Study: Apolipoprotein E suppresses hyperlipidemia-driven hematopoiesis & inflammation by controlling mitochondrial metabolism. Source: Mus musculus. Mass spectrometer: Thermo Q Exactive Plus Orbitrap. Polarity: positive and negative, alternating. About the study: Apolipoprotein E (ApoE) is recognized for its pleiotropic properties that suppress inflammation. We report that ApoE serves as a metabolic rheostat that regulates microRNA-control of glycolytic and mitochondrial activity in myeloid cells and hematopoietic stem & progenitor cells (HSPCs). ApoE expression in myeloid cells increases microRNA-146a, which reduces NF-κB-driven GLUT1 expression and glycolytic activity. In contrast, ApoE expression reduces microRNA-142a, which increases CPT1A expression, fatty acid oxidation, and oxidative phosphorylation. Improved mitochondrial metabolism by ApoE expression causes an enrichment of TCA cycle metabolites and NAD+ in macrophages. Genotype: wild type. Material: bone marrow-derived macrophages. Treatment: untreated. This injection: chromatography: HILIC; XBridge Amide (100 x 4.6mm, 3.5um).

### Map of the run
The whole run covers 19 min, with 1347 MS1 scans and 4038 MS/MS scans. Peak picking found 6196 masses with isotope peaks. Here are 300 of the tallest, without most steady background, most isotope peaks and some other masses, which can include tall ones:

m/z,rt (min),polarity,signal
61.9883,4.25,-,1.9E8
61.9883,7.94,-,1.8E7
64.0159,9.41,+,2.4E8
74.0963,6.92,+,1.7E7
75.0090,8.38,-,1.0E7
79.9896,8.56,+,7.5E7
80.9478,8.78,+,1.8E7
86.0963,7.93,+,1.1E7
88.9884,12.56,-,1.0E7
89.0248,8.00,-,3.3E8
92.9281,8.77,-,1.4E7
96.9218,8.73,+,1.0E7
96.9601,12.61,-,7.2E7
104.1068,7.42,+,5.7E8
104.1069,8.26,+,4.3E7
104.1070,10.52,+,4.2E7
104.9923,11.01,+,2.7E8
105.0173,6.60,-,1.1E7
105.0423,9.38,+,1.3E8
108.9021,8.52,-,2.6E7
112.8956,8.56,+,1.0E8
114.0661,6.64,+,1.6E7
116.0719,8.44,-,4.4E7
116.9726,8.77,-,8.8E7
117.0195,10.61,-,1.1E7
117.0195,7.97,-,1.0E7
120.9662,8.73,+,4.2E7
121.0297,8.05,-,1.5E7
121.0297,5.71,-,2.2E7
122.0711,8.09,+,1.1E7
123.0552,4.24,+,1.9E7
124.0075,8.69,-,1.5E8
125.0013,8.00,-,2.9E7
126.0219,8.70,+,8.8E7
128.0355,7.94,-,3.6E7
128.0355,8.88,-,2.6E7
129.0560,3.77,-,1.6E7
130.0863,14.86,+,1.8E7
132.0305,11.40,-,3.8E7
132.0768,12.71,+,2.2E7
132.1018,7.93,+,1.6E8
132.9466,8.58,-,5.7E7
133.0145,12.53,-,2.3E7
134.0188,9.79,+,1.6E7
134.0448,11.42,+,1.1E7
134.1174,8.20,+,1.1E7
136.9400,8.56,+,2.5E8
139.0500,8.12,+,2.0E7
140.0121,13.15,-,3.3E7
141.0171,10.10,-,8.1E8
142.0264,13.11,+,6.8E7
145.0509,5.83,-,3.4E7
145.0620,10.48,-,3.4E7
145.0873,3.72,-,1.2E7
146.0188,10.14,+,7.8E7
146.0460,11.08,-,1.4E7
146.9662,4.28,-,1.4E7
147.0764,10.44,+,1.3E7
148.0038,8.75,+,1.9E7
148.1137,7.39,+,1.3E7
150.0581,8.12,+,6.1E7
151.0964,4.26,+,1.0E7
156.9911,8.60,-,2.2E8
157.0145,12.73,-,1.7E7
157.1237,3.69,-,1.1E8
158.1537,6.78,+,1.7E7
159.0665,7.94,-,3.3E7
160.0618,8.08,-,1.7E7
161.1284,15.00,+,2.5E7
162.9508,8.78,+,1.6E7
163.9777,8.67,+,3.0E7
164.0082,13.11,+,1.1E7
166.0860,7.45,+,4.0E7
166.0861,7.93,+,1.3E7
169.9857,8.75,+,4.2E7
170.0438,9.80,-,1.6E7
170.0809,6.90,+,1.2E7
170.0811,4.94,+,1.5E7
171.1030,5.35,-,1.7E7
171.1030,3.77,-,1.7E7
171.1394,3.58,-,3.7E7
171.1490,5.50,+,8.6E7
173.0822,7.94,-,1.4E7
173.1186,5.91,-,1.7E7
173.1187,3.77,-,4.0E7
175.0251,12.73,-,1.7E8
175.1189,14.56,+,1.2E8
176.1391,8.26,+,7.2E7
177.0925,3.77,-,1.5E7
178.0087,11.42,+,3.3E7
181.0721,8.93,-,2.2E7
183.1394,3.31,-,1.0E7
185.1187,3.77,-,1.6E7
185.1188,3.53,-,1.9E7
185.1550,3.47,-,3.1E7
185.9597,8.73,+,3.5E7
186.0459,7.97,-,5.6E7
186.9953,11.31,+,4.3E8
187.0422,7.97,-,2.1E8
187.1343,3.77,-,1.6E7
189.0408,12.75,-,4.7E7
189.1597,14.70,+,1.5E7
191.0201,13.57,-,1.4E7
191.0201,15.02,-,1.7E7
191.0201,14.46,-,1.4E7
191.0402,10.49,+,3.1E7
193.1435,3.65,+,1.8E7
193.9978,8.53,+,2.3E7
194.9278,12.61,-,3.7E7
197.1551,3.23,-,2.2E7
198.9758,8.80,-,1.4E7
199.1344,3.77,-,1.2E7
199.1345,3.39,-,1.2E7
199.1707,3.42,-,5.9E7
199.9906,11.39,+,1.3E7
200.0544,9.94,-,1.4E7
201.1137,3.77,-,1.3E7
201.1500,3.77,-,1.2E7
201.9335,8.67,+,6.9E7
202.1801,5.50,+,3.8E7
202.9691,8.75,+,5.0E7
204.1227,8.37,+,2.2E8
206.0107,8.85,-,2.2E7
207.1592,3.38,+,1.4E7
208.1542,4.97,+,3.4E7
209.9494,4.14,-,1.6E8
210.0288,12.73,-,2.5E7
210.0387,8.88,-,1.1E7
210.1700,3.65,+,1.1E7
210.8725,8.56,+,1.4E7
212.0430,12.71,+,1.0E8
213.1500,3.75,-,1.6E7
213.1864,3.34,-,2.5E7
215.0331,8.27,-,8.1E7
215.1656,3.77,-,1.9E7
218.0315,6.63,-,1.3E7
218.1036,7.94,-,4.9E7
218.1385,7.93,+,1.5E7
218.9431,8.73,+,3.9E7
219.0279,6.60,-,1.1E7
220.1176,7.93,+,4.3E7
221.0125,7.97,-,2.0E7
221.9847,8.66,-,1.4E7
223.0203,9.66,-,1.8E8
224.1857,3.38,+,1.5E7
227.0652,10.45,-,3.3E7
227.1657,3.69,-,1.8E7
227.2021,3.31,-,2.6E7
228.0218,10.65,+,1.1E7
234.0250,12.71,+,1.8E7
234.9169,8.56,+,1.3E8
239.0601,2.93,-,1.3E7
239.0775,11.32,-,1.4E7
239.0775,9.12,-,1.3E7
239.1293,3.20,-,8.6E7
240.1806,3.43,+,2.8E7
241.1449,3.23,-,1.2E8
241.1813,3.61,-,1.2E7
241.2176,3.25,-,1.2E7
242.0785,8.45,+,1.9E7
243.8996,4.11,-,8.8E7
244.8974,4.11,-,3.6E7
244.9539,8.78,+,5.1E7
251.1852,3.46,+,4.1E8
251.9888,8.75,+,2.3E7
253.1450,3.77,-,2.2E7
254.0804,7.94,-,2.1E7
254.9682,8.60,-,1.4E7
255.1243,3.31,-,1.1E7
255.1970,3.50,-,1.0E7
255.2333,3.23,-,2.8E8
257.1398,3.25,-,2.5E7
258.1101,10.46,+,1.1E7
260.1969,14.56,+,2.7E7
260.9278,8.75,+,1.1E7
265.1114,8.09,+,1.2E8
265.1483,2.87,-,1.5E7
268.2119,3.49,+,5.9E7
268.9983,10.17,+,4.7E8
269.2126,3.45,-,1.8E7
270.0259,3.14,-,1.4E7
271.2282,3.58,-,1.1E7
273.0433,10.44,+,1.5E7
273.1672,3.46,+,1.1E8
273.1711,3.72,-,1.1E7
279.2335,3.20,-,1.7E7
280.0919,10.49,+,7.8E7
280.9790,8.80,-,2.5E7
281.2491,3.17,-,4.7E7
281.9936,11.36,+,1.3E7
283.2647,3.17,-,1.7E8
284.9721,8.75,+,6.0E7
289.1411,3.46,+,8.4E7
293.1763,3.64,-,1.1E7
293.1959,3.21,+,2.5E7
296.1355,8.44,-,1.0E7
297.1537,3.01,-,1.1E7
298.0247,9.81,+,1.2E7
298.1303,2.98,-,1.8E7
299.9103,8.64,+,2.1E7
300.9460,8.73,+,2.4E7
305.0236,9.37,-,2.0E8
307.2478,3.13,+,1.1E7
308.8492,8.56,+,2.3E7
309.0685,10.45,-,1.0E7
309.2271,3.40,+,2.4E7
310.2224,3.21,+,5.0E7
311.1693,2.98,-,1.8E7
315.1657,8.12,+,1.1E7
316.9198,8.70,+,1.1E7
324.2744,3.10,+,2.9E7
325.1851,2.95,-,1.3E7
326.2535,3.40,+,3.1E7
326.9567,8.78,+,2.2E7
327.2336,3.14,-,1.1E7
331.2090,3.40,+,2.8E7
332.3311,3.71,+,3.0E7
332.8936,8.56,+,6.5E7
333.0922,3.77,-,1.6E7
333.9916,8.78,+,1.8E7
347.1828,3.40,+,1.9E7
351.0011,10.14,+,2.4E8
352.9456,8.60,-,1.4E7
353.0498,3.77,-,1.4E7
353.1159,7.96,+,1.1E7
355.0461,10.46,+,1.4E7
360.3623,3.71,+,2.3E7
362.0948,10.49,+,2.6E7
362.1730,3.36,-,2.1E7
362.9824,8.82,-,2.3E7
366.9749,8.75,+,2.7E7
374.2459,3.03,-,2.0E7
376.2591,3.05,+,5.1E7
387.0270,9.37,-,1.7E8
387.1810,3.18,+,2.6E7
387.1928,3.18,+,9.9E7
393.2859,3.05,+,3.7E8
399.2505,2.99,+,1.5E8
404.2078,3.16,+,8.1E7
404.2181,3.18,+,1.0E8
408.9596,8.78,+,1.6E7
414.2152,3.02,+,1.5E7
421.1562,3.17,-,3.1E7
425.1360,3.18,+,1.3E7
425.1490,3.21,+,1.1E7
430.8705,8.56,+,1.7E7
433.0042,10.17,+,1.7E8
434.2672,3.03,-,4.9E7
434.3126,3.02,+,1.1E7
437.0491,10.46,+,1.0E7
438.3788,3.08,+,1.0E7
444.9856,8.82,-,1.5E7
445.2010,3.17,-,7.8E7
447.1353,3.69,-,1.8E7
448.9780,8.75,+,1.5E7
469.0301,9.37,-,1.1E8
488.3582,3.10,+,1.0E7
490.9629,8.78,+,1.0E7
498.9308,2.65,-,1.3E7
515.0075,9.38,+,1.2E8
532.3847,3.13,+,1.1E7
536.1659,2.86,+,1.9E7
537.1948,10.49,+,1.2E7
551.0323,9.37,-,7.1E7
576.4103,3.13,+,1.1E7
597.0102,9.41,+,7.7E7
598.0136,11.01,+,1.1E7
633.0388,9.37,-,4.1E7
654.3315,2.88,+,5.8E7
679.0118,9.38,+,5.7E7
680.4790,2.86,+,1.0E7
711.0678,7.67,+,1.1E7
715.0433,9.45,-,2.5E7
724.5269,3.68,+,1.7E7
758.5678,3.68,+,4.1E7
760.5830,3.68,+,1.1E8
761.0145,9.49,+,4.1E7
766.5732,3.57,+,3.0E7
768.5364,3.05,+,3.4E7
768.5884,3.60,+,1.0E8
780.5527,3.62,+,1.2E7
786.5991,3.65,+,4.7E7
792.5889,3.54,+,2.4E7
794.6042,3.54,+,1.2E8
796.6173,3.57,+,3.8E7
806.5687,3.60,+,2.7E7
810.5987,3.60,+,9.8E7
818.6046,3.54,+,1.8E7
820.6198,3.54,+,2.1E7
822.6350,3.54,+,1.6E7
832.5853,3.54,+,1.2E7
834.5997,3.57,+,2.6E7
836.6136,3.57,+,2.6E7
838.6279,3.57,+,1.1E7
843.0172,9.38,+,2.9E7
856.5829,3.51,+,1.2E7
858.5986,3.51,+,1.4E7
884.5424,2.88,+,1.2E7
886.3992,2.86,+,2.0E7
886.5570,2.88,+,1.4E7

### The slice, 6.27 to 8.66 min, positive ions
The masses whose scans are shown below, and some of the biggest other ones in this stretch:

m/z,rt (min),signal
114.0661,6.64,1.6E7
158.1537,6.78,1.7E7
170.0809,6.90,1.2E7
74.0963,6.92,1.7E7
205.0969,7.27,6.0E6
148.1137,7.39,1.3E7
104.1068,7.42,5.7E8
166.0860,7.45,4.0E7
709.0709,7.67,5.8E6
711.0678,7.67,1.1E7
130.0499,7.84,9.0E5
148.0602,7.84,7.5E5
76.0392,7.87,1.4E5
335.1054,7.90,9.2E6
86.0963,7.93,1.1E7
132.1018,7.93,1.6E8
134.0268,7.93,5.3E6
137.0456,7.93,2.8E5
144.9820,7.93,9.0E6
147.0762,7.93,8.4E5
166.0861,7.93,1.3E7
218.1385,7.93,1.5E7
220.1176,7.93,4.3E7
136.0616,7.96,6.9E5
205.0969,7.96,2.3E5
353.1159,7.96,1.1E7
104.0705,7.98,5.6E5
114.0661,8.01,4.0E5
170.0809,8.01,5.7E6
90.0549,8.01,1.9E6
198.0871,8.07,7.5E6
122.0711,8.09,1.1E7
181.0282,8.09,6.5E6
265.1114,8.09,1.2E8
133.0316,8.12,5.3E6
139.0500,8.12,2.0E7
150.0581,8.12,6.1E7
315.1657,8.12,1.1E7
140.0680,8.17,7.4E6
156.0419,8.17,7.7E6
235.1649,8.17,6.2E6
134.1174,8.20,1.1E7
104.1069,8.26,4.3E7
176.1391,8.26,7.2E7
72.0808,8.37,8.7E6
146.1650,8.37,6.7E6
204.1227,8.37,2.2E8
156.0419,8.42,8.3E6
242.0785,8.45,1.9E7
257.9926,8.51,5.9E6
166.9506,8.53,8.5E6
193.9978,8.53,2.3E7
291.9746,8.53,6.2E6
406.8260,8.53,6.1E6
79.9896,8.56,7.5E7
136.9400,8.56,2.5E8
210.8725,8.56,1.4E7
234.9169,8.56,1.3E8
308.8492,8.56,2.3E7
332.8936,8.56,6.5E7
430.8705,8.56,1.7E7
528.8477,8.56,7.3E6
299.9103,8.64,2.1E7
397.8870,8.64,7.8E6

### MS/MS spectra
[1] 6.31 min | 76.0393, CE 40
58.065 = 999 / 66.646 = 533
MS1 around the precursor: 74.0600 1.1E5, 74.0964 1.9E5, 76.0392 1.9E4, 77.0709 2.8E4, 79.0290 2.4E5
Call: Best ion formula, uncertain: C2H6NO2+. This scan alone may not settle the call. Some main peaks are unassigned, so the spectrum may be mixed.

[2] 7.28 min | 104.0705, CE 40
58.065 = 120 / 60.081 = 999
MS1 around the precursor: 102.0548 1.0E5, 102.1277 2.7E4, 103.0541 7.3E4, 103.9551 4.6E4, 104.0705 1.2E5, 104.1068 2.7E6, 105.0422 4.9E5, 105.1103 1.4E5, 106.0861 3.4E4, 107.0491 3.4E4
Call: Mass differences fit CO2 to 60.081. Peaks explained: 60.081 C3H10N+, 58.065 C3H8N+. Likely formula C4H9NO2 ([M+H]+, ion C4H10NO2+). The spectrum may be mixed.
Ranked candidates: 2-aminobutyric acid, CCC(N)C(=O)O as [M+H]+: 0.14; gamma-Aminobutyric acid, NCCCC(=O)O as [M+H]+: 0.03; carboxy(trimethyl)azanium, C[N+](C)(C)C(=O)O as [M]+: 0.03; other: 0.80

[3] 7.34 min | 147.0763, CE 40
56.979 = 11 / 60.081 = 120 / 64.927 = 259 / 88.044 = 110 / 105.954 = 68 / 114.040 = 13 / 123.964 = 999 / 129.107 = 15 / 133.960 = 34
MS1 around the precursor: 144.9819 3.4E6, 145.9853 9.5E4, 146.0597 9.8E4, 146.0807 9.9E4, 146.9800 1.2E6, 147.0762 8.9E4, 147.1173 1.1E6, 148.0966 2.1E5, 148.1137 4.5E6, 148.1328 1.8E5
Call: Ion formula C5H11N2O3+; adduct and structure open. The spectrum may be mixed.

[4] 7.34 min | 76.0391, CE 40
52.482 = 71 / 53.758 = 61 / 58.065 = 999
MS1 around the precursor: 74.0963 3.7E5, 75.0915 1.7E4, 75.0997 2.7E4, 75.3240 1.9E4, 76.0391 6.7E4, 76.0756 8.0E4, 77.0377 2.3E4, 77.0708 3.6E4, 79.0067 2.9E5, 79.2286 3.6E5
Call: Best ion formula, uncertain: C2H6NO2+. This scan alone may not settle the call. Some main peaks are unassigned, so the spectrum may be mixed. The spectrum may be mixed.

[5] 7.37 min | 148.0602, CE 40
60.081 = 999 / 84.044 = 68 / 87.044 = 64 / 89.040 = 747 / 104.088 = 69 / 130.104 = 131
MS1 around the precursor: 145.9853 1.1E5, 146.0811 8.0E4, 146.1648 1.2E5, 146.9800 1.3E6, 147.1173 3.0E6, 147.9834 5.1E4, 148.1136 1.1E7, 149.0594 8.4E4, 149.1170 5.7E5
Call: Peaks explained: 87.044 C4H7O2+, 84.044 C4H6NO+, 60.081 C3H10N+. Likely glutamic acid, NC(CCC(=O)O)C(=O)O (C5H9NO4, [M+H]+). The spectrum may be mixed.
Ranked candidates for C5H9NO4 [M+H]+: glutamic acid, NC(CCC(=O)O)C(=O)O: 0.84; other: 0.16

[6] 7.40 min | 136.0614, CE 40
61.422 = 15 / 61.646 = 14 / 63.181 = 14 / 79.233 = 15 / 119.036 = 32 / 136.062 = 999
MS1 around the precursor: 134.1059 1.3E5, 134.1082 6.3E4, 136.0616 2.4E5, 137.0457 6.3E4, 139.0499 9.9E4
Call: Mass differences fit NH3 to 119.036. Ion formula C5H6N5+; adduct and structure open. This scan alone may not settle the call.

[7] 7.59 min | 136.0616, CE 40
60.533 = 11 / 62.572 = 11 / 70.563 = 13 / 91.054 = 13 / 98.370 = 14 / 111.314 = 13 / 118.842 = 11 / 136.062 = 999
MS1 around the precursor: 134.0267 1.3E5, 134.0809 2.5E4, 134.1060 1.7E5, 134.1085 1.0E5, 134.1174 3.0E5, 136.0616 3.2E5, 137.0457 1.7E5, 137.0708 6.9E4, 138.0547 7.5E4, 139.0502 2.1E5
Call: Ion formula C5H6N5+; adduct and structure open. This scan alone may not settle the call.

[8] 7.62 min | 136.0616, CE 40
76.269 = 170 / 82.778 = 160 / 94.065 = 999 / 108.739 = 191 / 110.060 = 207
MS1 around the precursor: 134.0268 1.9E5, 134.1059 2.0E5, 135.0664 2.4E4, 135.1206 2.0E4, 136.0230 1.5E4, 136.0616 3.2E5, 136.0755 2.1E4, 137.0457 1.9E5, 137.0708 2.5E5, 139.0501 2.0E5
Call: Best ion formula, uncertain: C5H6N5+. This scan alone may not settle the call. Some main peaks are unassigned, so the spectrum may be mixed.

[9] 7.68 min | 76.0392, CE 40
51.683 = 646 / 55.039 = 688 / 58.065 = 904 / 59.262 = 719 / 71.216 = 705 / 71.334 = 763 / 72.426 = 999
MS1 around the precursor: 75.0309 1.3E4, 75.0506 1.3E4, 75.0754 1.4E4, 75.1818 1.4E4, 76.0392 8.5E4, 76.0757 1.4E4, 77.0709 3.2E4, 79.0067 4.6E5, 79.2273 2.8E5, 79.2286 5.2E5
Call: Ion formula C2H6NO2+; adduct and structure open. This scan alone may not settle the call. Some main peaks are unassigned, so the spectrum may be mixed.

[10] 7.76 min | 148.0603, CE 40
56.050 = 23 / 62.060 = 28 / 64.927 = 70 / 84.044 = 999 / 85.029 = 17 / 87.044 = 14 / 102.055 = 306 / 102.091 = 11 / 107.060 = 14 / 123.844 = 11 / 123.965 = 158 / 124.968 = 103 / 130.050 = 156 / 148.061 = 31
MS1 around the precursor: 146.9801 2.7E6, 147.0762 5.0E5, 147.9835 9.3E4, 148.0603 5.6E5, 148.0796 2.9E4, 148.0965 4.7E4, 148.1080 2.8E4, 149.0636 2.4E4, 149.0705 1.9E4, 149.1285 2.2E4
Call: Fragment formulas: 130.050 C5H8NO3+, 102.055 C4H8NO2+, 84.044 C4H6NO+. Putatively glutamic acid (C5H9NO4, [M+H]+): NC(CCC(=O)O)C(=O)O

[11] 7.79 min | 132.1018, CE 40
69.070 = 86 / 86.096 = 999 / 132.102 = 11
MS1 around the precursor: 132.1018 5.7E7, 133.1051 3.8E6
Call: Mass differences fit CH2O2 to 86.096. Assigned product ions: 86.096 C5H12N+, 69.070 C5H9+. Tentatively Isoleucine, CCC(C)C(N)C(=O)O or a related isomer (C6H13NO2, [M+H]+). Class: Carboxylic acids and derivatives.
Ranked candidates for C6H13NO2 [M+H]+: Isoleucine, CCC(C)C(N)C(=O)O: 0.32; Leucine, CC(C)CC(N)C(=O)O: 0.09; Norleucine, CCCCC(N)C(=O)O: 0.03; other: 0.56

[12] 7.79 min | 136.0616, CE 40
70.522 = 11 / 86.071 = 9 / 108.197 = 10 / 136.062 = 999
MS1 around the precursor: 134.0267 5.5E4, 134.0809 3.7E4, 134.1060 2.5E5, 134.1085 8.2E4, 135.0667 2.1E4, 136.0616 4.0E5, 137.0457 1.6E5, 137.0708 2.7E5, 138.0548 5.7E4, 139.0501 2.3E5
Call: Ion formula C5H6N5+; adduct and structure open. This scan alone may not settle the call.

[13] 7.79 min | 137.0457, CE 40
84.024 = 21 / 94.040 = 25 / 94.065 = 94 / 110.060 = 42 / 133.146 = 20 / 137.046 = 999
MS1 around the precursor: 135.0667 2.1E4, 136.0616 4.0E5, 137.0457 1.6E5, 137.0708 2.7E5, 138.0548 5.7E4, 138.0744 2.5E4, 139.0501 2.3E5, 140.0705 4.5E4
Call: Ion formula C5H5N4O+; adduct and structure open. This scan alone may not settle the call. The spectrum may be mixed.

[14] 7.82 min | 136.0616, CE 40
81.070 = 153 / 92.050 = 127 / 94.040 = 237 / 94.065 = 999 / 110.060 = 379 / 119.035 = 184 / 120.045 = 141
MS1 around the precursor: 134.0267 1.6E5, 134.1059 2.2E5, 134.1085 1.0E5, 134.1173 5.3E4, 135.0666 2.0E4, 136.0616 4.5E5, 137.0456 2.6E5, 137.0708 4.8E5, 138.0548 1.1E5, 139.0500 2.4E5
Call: Mass differences fit NH3 to 119.035. Best ion formula, uncertain: C5H6N5+. This scan alone may not settle the call. Some main peaks are unassigned, so the spectrum may be mixed.

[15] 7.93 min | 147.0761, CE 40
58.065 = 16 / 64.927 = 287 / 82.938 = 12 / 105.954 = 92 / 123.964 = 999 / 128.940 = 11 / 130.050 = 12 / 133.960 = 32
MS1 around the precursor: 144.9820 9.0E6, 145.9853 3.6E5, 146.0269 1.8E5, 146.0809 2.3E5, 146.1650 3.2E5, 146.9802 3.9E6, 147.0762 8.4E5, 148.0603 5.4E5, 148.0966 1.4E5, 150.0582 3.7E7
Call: Ion formula C5H11N2O3+; adduct and structure open. Some main peaks are unassigned, so the spectrum may be mixed. The spectrum may be mixed.

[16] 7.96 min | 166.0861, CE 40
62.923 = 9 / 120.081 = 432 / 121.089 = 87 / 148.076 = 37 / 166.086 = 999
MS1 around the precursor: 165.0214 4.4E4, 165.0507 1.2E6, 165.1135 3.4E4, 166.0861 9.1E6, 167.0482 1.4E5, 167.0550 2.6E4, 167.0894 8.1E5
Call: Mass differences fit CH2O2 to 120.081. Likely formula C9H11NO2 ([M+H]+, ion C9H12NO2+).
Ranked candidates for C9H11NO2 [M+H]+: Atrolactamide, CC(O)(C(N)=O)c1ccccc1: 0.34; other: 0.66

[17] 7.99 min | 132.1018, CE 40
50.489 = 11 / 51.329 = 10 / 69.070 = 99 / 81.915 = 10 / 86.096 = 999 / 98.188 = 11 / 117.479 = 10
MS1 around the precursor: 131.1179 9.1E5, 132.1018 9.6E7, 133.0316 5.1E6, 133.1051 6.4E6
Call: Mass differences fit CH2O2 to 86.096. Peaks explained: 86.096 C5H12N+, 69.070 C5H9+. Likely formula C6H13NO2 ([M+H]+, ion C6H14NO2+).
Ranked candidates for C6H13NO2 [M+H]+: Isoleucine, CCC(C)C(N)C(=O)O: 0.30; Norleucine, CCCCC(N)C(=O)O: 0.06; other: 0.64

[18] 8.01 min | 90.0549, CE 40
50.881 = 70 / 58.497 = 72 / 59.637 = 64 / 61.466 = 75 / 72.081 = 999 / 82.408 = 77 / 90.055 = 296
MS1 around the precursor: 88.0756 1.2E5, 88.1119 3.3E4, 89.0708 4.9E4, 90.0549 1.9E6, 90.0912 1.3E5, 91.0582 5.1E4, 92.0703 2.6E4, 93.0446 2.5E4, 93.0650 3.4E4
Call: Ion formula C3H8NO2+; adduct and structure open. This scan alone may not settle the call. Some main peaks are unassigned, so the spectrum may be mixed.

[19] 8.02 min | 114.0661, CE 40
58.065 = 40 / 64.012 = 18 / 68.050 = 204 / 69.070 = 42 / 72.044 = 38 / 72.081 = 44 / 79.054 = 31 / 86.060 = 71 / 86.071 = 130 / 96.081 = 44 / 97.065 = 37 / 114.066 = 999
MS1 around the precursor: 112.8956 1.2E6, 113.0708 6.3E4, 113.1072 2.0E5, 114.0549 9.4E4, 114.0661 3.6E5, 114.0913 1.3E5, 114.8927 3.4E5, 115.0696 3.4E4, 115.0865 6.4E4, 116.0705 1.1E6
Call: Mass differences fit CO to 86.071. Assigned ions: 86.071 C3H8N3+, 72.044 C3H6NO+, 58.065 C3H8N+. Ion formula C4H8N3O+; adduct and structure open.

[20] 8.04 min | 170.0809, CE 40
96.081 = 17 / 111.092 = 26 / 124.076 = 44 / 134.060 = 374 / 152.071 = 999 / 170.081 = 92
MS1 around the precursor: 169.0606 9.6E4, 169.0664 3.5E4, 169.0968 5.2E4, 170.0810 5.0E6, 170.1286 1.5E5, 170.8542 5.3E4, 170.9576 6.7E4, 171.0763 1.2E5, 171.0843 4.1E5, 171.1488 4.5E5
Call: Mass differences fit H2O to 152.071, 2 H2O to 134.060. Assigned product ions: 152.071 C8H10NO2+, 134.060 C8H8NO+, 124.076 C7H10NO+. [M+H]+ of C8H11NO3; probably pyridoxine, Cc1ncc(CO)c(CO)c1O or a near isomer.
Ranked candidates for C8H11NO3 [M+H]+: pyridoxine, Cc1ncc(CO)c(CO)c1O: 0.46; other: 0.54

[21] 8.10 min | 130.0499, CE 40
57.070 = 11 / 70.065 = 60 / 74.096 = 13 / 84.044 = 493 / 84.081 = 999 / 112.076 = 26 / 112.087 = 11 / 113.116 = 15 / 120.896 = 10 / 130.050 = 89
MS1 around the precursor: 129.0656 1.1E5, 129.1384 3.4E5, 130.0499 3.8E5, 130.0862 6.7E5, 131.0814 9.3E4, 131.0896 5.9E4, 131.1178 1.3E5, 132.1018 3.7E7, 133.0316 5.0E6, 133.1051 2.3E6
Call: This mass peaks at the same time as that of scan 5, and together they fit one molecule, C5H9NO4, as [M+H]+ there and [M+H-H2O]+ here. The ion is then C5H8NO3+.

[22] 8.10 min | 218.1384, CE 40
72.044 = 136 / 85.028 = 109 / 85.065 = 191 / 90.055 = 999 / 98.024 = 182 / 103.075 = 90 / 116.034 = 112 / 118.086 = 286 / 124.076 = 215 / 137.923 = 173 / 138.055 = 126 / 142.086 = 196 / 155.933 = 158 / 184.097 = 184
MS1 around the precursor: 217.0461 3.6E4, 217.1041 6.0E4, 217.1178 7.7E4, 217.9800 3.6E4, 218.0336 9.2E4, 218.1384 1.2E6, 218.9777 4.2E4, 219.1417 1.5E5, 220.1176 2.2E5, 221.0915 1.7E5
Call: Assigned ions: 142.086 C7H12NO2+, 124.076 C7H10NO+, 118.086 C5H12NO2+, 90.055 C3H8NO2+. Ion formula C10H20NO4+; adduct and structure open.

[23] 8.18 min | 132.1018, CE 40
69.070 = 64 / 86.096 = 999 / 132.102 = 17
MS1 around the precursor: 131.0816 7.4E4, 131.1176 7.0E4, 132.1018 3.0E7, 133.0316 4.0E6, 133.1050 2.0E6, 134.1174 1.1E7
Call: Mass differences fit CH2O2 to 86.096. Fragments: 86.096 C5H12N+, 69.070 C5H9+. Tentatively Isoleucine, CCC(C)C(N)C(=O)O or a related isomer (C6H13NO2, [M+H]+). Class: Carboxylic acids and derivatives.
Ranked candidates for C6H13NO2 [M+H]+: Isoleucine, CCC(C)C(N)C(=O)O: 0.32; Leucine, CC(C)CC(N)C(=O)O: 0.09; Norleucine, CCCCC(N)C(=O)O: 0.03; other: 0.56

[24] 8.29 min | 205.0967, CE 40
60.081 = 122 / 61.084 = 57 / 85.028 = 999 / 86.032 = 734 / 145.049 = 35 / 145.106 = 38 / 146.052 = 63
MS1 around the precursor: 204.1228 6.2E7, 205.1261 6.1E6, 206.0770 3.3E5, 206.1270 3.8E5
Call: Likely formula C11H12N2O2 ([M+H]+, ion C11H13N2O2+). This scan alone may not settle the call. The spectrum may be mixed.
Ranked candidates for C11H12N2O2 [M+H]+: Tryptophan, NC(Cc1c[nH]c2ccccc12)C(=O)O: 0.14; 2-(1H-indol-3-ylmethylamino)acetic acid, O=C(O)CNCc1c[nH]c2ccccc12: 0.08; other: 0.78

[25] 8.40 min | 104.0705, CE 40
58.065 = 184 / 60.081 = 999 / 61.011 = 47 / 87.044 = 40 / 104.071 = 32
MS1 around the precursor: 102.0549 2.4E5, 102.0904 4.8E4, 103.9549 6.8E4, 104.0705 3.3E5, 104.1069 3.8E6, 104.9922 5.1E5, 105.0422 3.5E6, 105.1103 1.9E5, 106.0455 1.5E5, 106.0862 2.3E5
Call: Mass differences fit CO2 to 60.081. Assigned ions: 87.044 C4H7O2+, 60.081 C3H10N+, 58.065 C3H8N+. Likely formula C4H9NO2 ([M+H]+, ion C4H10NO2+). The spectrum may be mixed.
Ranked candidates: 2-aminobutyric acid, CCC(N)C(=O)O as [M+H]+: 0.14; gamma-Aminobutyric acid, NCCCC(=O)O as [M+H]+: 0.03; carboxy(trimethyl)azanium, C[N+](C)(C)C(=O)O as [M]+: 0.03; other: 0.80

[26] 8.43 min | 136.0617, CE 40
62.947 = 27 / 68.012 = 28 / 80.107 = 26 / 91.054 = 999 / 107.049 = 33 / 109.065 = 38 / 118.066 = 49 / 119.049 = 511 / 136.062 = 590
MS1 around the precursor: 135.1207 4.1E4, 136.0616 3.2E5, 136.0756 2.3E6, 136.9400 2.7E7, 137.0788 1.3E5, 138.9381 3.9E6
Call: Ion formula C5H6N5+; adduct and structure open. Some main peaks are unassigned, so the spectrum may be mixed. The spectrum may be mixed.

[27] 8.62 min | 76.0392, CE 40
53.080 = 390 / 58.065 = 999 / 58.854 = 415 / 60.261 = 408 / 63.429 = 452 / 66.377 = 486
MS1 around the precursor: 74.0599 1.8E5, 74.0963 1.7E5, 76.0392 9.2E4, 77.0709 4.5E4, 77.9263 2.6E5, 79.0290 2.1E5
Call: Best ion formula, uncertain: C2H6NO2+. This scan alone may not settle the call. Some main peaks are unassigned, so the spectrum may be mixed.

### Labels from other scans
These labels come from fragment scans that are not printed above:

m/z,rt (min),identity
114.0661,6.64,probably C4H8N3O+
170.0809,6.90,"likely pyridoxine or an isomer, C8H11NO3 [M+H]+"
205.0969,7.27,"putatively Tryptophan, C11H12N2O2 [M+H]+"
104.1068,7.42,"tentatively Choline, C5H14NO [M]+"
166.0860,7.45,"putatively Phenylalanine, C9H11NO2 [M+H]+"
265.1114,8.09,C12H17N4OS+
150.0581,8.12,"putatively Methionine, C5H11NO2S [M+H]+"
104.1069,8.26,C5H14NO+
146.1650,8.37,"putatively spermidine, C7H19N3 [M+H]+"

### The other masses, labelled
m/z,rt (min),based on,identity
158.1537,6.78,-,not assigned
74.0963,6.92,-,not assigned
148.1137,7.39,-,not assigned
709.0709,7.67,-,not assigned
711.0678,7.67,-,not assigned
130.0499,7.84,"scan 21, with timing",probably [M+H-H2O]+ of the molecule that gives 148.0602 (likely glutamic acid)
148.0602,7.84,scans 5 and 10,"likely glutamic acid, C5H9NO4 [M+H]+ (the spectrum may be mixed)"
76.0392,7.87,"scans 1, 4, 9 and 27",tentatively C2H6NO2+ (the spectrum may be mixed)
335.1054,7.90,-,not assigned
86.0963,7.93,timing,probably an in-source fragment of the molecule that gives 132.1018 (tentatively Isoleucine or an isomer)
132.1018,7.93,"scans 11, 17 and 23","tentatively Isoleucine or an isomer, C6H13NO2 [M+H]+"
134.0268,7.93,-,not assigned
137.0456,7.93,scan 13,probably C5H5N4O+ (the spectrum may be mixed)
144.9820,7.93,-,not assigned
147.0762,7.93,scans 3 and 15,probably C5H11N2O3+ (the spectrum may be mixed)
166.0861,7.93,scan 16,probably C9H11NO2 [M+H]+
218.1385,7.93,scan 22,C10H20NO4+
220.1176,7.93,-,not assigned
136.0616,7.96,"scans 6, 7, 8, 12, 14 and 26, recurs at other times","probably C5H6N5+ (perhaps background, or a peak's tail)"
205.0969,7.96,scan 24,probably C11H12N2O2 [M+H]+ (the spectrum may be mixed)
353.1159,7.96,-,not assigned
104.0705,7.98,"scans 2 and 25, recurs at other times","probably C4H9NO2 [M+H]+ (the spectrum may be mixed) (perhaps background, or a peak's tail)"
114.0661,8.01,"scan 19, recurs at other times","probably C4H8N3O+ (perhaps background, or a peak's tail)"
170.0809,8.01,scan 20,"likely pyridoxine or an isomer, C8H11NO3 [M+H]+"
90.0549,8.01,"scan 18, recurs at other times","probably C3H8NO2+ (the spectrum may be mixed) (perhaps background, or a peak's tail)"
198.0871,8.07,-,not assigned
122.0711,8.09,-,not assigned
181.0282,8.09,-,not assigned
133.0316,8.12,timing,probably [M+H-NH3]+ of the molecule that gives 150.0581 (putatively Methionine)
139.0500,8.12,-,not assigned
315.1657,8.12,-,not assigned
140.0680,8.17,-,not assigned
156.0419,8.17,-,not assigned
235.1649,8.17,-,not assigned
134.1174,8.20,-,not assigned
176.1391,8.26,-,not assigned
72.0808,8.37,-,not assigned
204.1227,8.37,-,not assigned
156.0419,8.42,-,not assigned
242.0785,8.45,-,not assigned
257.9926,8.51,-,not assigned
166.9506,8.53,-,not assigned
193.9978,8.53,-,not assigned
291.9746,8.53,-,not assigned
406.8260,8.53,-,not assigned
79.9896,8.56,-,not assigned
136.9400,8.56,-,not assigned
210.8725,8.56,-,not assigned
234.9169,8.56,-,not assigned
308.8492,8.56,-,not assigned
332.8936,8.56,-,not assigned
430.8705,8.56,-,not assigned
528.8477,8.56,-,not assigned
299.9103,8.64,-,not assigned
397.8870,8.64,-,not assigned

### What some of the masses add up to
- At 7.84 min, 2 masses probably come from one molecule, likely glutamic acid (C5H9NO4): 148.0602 [M+H]+ and 130.0499 [M+H-H2O]+.
- At 7.93 min, 2 masses probably come from one molecule, tentatively Isoleucine or an isomer (C6H13NO2): 132.1018 [M+H]+ and 86.0963 fragment.
- At 8.12 min, 2 masses probably come from one molecule, putatively Methionine (C5H11NO2S): 150.0581 [M+H]+ and 133.0316 [M+H-NH3]+.